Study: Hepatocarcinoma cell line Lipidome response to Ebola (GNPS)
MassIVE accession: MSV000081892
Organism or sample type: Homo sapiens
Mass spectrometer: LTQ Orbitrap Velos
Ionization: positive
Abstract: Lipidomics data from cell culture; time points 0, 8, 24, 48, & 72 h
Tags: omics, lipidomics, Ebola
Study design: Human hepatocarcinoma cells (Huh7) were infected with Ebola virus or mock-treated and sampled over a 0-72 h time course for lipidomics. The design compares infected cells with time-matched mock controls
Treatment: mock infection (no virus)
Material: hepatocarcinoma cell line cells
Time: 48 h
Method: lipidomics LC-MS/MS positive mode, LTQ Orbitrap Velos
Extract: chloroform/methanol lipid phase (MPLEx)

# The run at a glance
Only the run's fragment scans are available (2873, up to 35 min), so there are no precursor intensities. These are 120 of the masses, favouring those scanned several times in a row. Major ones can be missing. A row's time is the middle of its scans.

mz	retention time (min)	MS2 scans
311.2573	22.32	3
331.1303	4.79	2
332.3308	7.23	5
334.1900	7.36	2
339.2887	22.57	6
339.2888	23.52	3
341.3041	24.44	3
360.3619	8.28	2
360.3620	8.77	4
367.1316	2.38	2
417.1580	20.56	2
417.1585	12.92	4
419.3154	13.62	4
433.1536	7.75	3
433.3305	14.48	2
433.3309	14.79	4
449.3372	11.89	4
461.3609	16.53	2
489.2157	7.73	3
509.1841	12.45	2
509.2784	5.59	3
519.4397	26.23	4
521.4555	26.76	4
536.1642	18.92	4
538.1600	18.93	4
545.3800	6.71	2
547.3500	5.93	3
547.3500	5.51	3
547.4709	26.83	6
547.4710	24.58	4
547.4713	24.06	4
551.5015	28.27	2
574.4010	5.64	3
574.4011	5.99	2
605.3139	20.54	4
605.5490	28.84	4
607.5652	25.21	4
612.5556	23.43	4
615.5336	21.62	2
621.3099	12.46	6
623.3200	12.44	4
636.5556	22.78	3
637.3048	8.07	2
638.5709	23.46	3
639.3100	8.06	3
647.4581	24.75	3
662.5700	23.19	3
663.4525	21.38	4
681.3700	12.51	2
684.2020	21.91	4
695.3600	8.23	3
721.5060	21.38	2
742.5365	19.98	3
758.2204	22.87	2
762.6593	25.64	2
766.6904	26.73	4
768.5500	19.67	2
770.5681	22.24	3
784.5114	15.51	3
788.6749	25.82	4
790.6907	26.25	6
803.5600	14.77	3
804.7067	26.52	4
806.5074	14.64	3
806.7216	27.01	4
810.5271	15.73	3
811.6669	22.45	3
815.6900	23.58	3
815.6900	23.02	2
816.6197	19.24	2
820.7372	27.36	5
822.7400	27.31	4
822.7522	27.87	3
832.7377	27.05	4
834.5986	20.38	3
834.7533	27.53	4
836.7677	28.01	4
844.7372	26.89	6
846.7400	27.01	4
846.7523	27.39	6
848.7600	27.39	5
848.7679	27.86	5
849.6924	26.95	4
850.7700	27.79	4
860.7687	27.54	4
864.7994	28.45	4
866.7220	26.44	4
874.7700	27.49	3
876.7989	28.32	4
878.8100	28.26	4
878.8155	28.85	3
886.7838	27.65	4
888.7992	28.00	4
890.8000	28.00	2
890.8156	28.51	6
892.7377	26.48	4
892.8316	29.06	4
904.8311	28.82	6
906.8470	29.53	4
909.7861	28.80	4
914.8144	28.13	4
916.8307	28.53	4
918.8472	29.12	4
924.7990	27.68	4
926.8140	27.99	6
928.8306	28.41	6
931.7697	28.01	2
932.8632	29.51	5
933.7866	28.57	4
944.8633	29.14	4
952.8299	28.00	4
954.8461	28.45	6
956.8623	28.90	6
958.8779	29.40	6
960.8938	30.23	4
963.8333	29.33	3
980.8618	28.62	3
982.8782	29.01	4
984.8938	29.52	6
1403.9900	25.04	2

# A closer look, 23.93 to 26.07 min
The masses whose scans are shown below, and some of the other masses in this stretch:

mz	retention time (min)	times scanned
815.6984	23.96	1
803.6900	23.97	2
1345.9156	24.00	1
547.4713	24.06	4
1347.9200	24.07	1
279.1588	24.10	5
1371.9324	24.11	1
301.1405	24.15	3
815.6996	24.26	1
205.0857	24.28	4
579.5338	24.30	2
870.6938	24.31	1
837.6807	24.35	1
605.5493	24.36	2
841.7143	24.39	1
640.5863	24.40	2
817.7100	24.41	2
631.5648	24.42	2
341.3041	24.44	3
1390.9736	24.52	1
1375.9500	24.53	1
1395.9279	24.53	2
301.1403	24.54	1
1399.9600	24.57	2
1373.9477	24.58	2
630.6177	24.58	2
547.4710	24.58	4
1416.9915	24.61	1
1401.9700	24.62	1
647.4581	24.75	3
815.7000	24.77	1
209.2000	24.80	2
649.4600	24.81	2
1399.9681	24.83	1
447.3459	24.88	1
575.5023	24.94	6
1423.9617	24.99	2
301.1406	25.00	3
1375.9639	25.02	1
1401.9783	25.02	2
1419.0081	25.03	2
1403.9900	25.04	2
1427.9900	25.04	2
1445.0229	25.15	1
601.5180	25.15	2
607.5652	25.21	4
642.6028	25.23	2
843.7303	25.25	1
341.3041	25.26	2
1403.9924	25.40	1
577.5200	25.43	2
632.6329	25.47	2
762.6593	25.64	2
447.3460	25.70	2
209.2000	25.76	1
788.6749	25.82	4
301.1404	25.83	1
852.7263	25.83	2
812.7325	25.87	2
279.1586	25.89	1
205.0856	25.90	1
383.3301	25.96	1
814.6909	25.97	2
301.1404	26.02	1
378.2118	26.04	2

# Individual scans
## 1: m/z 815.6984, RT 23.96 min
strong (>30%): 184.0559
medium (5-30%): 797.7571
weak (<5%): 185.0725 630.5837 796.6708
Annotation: Ion formula C47H96N2O6P+; adduct and structure open. A better scan would help confirm this. Some main peaks are unassigned, so the spectrum may be mixed.

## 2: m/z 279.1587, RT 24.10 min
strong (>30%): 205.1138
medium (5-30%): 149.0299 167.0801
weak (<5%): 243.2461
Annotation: Ion formula C16H23O4+; adduct and structure open. A better scan would help confirm this. Some main peaks are unassigned, so the spectrum may be mixed.

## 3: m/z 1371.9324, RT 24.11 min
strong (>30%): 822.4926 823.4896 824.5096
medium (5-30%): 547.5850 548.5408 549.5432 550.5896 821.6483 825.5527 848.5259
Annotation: Ion formula probably C75H137O17P2+. This ion alone may not settle the call. Some main peaks are unassigned, so the spectrum may be mixed.

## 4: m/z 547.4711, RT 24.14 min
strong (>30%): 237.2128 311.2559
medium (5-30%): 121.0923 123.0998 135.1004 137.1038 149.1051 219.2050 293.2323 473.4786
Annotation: Ion formula probably C35H63O4+. Some main peaks are unassigned, so the spectrum may be mixed.

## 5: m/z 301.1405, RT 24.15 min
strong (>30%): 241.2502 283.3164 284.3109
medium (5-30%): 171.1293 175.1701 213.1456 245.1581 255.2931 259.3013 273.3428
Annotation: Ion formula C16H22NaO4+; adduct and structure open. This ion alone may not settle the call. Some main peaks are unassigned, so the spectrum may be mixed.

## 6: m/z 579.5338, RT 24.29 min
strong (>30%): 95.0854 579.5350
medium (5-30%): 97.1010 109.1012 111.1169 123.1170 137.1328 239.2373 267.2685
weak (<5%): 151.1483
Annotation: Ion formula probably C37H71O4+.
Peaks: 95.0854 C7H11+; 97.1010 C7H13+; 109.1012 C8H13+; 111.1169 C8H15+; 123.1170 C9H15+; 137.1328 C10H17+; 151.1483 C11H19+; 239.2373 C16H31O+; 267.2685 C18H35O+; 579.5350 C37H71O4+ (precursor)

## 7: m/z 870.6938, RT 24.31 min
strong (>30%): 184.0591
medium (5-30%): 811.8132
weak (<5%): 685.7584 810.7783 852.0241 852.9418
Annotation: Ion formula probably C50H97NO8P+. A better scan would help confirm this.

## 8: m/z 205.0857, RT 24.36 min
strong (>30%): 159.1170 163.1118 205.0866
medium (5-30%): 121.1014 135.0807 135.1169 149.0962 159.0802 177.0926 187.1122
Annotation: Ion formula C12H13O3+; adduct and structure open. A better scan would help confirm this.

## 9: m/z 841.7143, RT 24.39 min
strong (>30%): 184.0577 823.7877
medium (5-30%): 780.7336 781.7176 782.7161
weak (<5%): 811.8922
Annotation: Ion formula C49H98N2O6P+; adduct and structure open. A better scan would help confirm this. Some main peaks are unassigned, so the spectrum may be mixed.

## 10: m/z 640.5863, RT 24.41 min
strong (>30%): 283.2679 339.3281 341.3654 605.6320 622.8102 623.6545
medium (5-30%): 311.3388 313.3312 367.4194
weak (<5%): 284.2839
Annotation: Ion formula C39H78NO5+; adduct and structure open. A better scan would help confirm this. Some main peaks are unassigned, so the spectrum may be mixed.

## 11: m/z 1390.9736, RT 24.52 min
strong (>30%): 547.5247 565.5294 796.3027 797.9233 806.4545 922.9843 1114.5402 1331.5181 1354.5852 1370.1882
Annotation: Ion formula probably C75H142NO17P2+. This ion alone may not settle the call. Some main peaks are unassigned, so the spectrum may be mixed.

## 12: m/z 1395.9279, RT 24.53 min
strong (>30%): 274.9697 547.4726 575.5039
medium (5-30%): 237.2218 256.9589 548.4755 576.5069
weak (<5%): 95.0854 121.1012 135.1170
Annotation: Ion C75H138NaO17P2+, likely [M+Na]+ of C75H138O17P2; structure open. Likely class: Glycerophospholipids.
Peaks: 95.0854 C7H11+; 121.1012 C9H13+; 135.1170 C10H15+; 237.2218 C16H29O+; 256.9589 C3H8NaO8P2+; 274.9697 C3H10NaO9P2+

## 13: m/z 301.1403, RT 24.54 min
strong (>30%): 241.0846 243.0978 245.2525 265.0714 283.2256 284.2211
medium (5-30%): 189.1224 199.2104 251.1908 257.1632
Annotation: Ion formula probably C16H22NaO4+. This ion alone may not settle the call. Some main peaks are unassigned, so the spectrum may be mixed.

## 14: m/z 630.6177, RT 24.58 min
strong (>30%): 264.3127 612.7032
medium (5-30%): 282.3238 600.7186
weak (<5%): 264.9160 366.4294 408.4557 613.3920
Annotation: Ion formula C42H80NO2+; adduct and structure open. A better scan would help confirm this. Some main peaks are unassigned, so the spectrum may be mixed.

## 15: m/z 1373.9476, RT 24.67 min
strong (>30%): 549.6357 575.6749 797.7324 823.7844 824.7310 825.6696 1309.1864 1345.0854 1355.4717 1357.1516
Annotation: Appears at about the same time as scan 12, and the two masses fit one molecule, C75H138O17P2, as [M+Na]+ there and [M+H]+ here. So this ion is probably C75H139O17P2+.

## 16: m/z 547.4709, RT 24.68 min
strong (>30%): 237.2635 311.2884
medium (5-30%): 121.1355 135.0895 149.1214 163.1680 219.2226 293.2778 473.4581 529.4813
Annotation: Ion formula probably C35H63O4+. A better scan would help confirm this. Some main peaks are unassigned, so the spectrum may be mixed.

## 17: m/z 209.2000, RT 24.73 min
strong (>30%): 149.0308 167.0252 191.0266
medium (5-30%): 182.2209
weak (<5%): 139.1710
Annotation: Ion formula probably C13H25N2+. A better scan would help confirm this. Some main peaks are unassigned, so the spectrum may be mixed.

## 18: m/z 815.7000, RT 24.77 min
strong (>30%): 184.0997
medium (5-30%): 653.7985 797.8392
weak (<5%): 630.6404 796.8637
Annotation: Ion C47H96N2O6P+, likely [M+H]+ of C47H95N2O6P; structure open. A better scan would help confirm this.
Peaks: 184.0997 C12H12N2+•

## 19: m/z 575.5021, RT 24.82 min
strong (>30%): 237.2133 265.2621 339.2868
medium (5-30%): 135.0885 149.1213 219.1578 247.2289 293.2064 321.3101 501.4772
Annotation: Ion formula probably C37H67O4+. A better scan would help confirm this. Some main peaks are unassigned, so the spectrum may be mixed.

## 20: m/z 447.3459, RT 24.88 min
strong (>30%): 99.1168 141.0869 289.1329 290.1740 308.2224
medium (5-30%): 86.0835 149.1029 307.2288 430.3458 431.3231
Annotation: Ion formula probably C28H47O4+. Some main peaks are unassigned, so the spectrum may be mixed.

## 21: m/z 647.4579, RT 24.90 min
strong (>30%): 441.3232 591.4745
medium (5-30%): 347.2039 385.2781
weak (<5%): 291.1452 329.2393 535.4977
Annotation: Ion formula probably C42H64O3P+. A better scan would help confirm this.

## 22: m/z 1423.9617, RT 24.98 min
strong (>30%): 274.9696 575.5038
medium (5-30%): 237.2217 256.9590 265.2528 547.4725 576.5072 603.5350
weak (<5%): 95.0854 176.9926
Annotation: Tentatively the lipid CL 68:4 (C77H142O17P2, [M+Na]+).
Peaks: 95.0854 C7H11+; 176.9926 C3H7NaO5P+; 237.2217 C16H29O+; 256.9590 C3H8NaO8P2+; 265.2528 C18H33O+; 274.9696 C3H10NaO9P2+

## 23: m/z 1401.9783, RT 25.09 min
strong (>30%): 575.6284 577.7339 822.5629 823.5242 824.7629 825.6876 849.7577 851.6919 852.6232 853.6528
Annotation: Elutes with scan 22, and the two masses fit one molecule, C77H142O17P2, as [M+Na]+ there and [M+H]+ here. That would make the ion C77H143O17P2+.

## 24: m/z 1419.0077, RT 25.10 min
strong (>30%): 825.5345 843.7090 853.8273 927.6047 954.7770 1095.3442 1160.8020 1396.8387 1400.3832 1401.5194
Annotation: Comes out with scan 22, and together they fit one molecule, C77H142O17P2, as [M+Na]+ there and [M+NH4]+ here. So this ion is probably C77H146NO17P2+.

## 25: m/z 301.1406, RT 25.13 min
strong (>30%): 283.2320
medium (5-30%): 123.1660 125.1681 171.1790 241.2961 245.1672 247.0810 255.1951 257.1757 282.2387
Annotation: Ion formula probably C16H22NaO4+. A better scan would help confirm this. Some main peaks are unassigned, so the spectrum may be mixed.

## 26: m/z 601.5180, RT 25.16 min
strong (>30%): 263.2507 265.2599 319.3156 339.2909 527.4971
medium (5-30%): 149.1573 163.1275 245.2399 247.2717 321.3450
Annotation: Ion formula probably C39H69O4+. Some main peaks are unassigned, so the spectrum may be mixed.

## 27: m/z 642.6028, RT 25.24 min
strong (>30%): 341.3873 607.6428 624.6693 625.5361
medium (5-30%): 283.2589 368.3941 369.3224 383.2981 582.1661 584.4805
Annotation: Ion formula probably C39H80NO5+.

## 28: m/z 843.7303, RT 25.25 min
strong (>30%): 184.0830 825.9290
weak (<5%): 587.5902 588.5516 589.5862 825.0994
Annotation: Ion formula probably C49H100N2O6P+. A better scan would help confirm this.

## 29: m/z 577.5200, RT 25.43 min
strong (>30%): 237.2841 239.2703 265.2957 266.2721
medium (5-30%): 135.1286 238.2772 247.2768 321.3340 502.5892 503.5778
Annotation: Ion formula probably C37H69O4+. A better scan would help confirm this. Some main peaks are unassigned, so the spectrum may be mixed.

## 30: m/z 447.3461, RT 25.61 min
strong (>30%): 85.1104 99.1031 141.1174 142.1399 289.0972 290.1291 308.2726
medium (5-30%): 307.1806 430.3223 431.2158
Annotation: Ion formula probably C28H47O4+. A better scan would help confirm this. Some main peaks are unassigned, so the spectrum may be mixed.

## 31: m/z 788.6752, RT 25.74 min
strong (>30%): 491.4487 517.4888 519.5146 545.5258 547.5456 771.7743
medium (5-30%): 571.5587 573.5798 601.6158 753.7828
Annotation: Ion formula probably C49H90NO6+.

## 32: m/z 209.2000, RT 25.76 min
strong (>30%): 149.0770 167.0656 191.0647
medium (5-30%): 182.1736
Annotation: Ion formula probably C13H25N2+. A better scan would help confirm this. Some main peaks are unassigned, so the spectrum may be mixed.

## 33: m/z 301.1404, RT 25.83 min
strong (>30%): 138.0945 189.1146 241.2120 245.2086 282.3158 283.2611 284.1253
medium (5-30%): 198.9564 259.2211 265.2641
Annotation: Ion formula probably C16H22NaO4+. A better scan would help confirm this. Some main peaks are unassigned, so the spectrum may be mixed.

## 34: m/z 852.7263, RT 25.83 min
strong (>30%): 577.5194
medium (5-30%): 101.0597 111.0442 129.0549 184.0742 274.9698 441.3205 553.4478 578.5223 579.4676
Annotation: Ion formula probably C51H98NO8+.
Peaks: 101.0597 C5H9O2+; 111.0442 C6H7O2+; 129.0549 C6H9O3+; 441.3205 C25H45O6+; 553.4478 C33H61O6+; 577.5194 C37H69O4+

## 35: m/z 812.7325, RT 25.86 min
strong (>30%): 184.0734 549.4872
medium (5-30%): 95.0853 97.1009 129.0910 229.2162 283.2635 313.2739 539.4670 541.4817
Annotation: Small ions: 129.0910 C7H13O2+, 97.1009 C7H13+, 95.0853 C7H11+. No formula scored well. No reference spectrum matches.

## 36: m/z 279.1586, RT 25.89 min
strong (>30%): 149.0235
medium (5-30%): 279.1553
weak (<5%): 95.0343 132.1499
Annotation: Ion C16H23O4+, likely [M+H]+ of C16H22O4; structure open. Likely class: Benzene and substituted derivatives.
Ranked candidates for C16H22O4 [M+H]+: 0.27 Dibutyl phthalate, CCCCOC(=O)c1ccccc1C(=O)OCCCC; 0.07 Diisobutyl phthalate, CC(C)COC(=O)c1ccccc1C(=O)OCC(C)C; 0.07 Octyl hydrogen phthalate, CCCCCCCCOC(=O)c1ccccc1C(=O)O; 0.59 other
Peaks: 149.0235 C8H5O3+

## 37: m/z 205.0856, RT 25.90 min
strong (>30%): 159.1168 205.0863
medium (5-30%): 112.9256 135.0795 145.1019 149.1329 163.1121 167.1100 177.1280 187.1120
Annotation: Ion formula probably C12H13O3+. A better scan would help confirm this.

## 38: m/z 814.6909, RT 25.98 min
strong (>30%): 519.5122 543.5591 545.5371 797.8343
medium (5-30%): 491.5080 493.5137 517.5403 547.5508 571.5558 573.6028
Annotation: Ion formula probably C51H92NO6+.

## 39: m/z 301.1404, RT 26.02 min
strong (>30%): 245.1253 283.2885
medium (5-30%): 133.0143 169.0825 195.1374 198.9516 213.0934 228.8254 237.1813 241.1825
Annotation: Ion formula C16H22NaO4+; adduct and structure open. This ion alone may not settle the call. Some main peaks are unassigned, so the spectrum may be mixed.

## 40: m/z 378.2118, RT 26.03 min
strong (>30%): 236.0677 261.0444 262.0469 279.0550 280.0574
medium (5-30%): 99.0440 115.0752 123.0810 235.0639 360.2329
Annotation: Small ions: 123.0810 C8H11O+, 115.0752 C6H11O2+, 99.0440 C5H7O2+. No formula scored well. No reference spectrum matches.

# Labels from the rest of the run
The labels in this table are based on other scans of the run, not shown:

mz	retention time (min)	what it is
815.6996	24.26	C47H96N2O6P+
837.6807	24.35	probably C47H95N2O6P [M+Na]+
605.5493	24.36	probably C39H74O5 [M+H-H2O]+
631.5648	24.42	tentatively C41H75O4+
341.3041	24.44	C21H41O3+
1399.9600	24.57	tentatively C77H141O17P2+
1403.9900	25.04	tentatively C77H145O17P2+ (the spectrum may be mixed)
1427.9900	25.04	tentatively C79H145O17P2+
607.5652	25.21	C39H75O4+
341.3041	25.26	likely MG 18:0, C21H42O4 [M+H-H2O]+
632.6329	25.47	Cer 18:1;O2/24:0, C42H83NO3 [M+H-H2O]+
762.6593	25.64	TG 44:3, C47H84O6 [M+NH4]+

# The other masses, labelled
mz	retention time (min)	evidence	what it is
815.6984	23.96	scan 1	probably C47H96N2O6P+ (the spectrum may be mixed)
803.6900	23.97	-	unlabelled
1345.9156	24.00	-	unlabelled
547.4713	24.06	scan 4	tentatively C35H63O4+ (the spectrum may be mixed)
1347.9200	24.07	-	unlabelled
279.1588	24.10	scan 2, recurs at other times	probably C16H23O4+ (the spectrum may be mixed) (perhaps background, or a peak's tail)
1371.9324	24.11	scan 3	tentatively C75H137O17P2+ (the spectrum may be mixed)
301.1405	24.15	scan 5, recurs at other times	probably C16H22NaO4+ (the spectrum may be mixed) (perhaps background, or a peak's tail)
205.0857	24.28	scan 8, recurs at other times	probably C12H13O3+ (perhaps background, or a peak's tail)
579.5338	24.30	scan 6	tentatively C37H71O4+
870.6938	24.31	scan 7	tentatively C50H97NO8P+
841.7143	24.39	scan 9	probably C49H98N2O6P+ (the spectrum may be mixed)
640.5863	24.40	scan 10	probably C39H78NO5+ (the spectrum may be mixed)
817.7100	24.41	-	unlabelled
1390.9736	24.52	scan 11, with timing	probably [M+NH4]+ of the molecule that gives 1395.9279 (C75H138O17P2)
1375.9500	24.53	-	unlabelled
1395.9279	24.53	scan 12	probably C75H138O17P2 [M+Na]+
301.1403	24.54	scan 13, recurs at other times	tentatively C16H22NaO4+ (the spectrum may be mixed) (perhaps background, or a peak's tail)
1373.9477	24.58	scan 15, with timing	probably [M+H]+ of the molecule that gives 1395.9279 (C75H138O17P2)
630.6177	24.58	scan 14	probably C42H80NO2+ (the spectrum may be mixed)
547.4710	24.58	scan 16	tentatively C35H63O4+ (the spectrum may be mixed)
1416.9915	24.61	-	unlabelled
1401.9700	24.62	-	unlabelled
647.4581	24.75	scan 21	tentatively C42H64O3P+
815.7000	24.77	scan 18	probably C47H95N2O6P [M+H]+
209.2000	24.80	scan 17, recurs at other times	tentatively C13H25N2+ (the spectrum may be mixed) (perhaps background, or a peak's tail)
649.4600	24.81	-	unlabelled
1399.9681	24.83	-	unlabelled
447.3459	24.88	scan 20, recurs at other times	tentatively C28H47O4+ (the spectrum may be mixed) (perhaps background, or a peak's tail)
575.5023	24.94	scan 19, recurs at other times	tentatively C37H67O4+ (the spectrum may be mixed) (perhaps background, or a peak's tail)
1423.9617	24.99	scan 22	tentatively CL 68:4, C77H142O17P2 [M+Na]+
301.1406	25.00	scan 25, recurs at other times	tentatively C16H22NaO4+ (the spectrum may be mixed) (perhaps background, or a peak's tail)
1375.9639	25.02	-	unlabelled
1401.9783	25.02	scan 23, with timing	probably [M+H]+ of the molecule that gives 1423.9617 (tentatively CL 68:4)
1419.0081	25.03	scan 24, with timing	probably [M+NH4]+ of the molecule that gives 1423.9617 (tentatively CL 68:4)
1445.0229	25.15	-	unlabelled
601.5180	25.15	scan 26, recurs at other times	tentatively C39H69O4+ (the spectrum may be mixed) (perhaps background, or a peak's tail)
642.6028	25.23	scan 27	tentatively C39H80NO5+
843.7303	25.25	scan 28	tentatively C49H100N2O6P+
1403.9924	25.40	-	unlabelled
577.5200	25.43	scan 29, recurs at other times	tentatively C37H69O4+ (the spectrum may be mixed) (perhaps background, or a peak's tail)
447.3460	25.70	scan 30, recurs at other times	tentatively C28H47O4+ (the spectrum may be mixed) (perhaps background, or a peak's tail)
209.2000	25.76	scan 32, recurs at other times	tentatively C13H25N2+ (the spectrum may be mixed) (perhaps background, or a peak's tail)
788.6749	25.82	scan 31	tentatively C49H90NO6+
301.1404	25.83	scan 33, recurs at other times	tentatively C16H22NaO4+ (the spectrum may be mixed) (perhaps background, or a peak's tail)
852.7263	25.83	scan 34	tentatively C51H98NO8+
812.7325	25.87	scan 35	unlabelled
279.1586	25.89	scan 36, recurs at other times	probably C16H22O4 [M+H]+ (perhaps background, or a peak's tail)
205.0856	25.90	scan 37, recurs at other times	tentatively C12H13O3+ (perhaps background, or a peak's tail)
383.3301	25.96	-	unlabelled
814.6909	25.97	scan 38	tentatively C51H92NO6+
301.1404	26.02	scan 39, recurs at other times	probably C16H22NaO4+ (the spectrum may be mixed) (perhaps background, or a peak's tail)
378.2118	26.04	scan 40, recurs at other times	unlabelled (perhaps background, or a peak's tail)

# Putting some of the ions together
- At 24.53 min, 3 masses probably come from one molecule, C75H138O17P2: 1395.9279 [M+Na]+, 1373.9477 [M+H]+ and 1390.9736 [M+NH4]+.
- At 24.99 min, 3 masses probably come from one molecule, tentatively CL 68:4 (C77H142O17P2): 1423.9617 [M+Na]+, 1401.9783 [M+H]+ and 1419.0081 [M+NH4]+.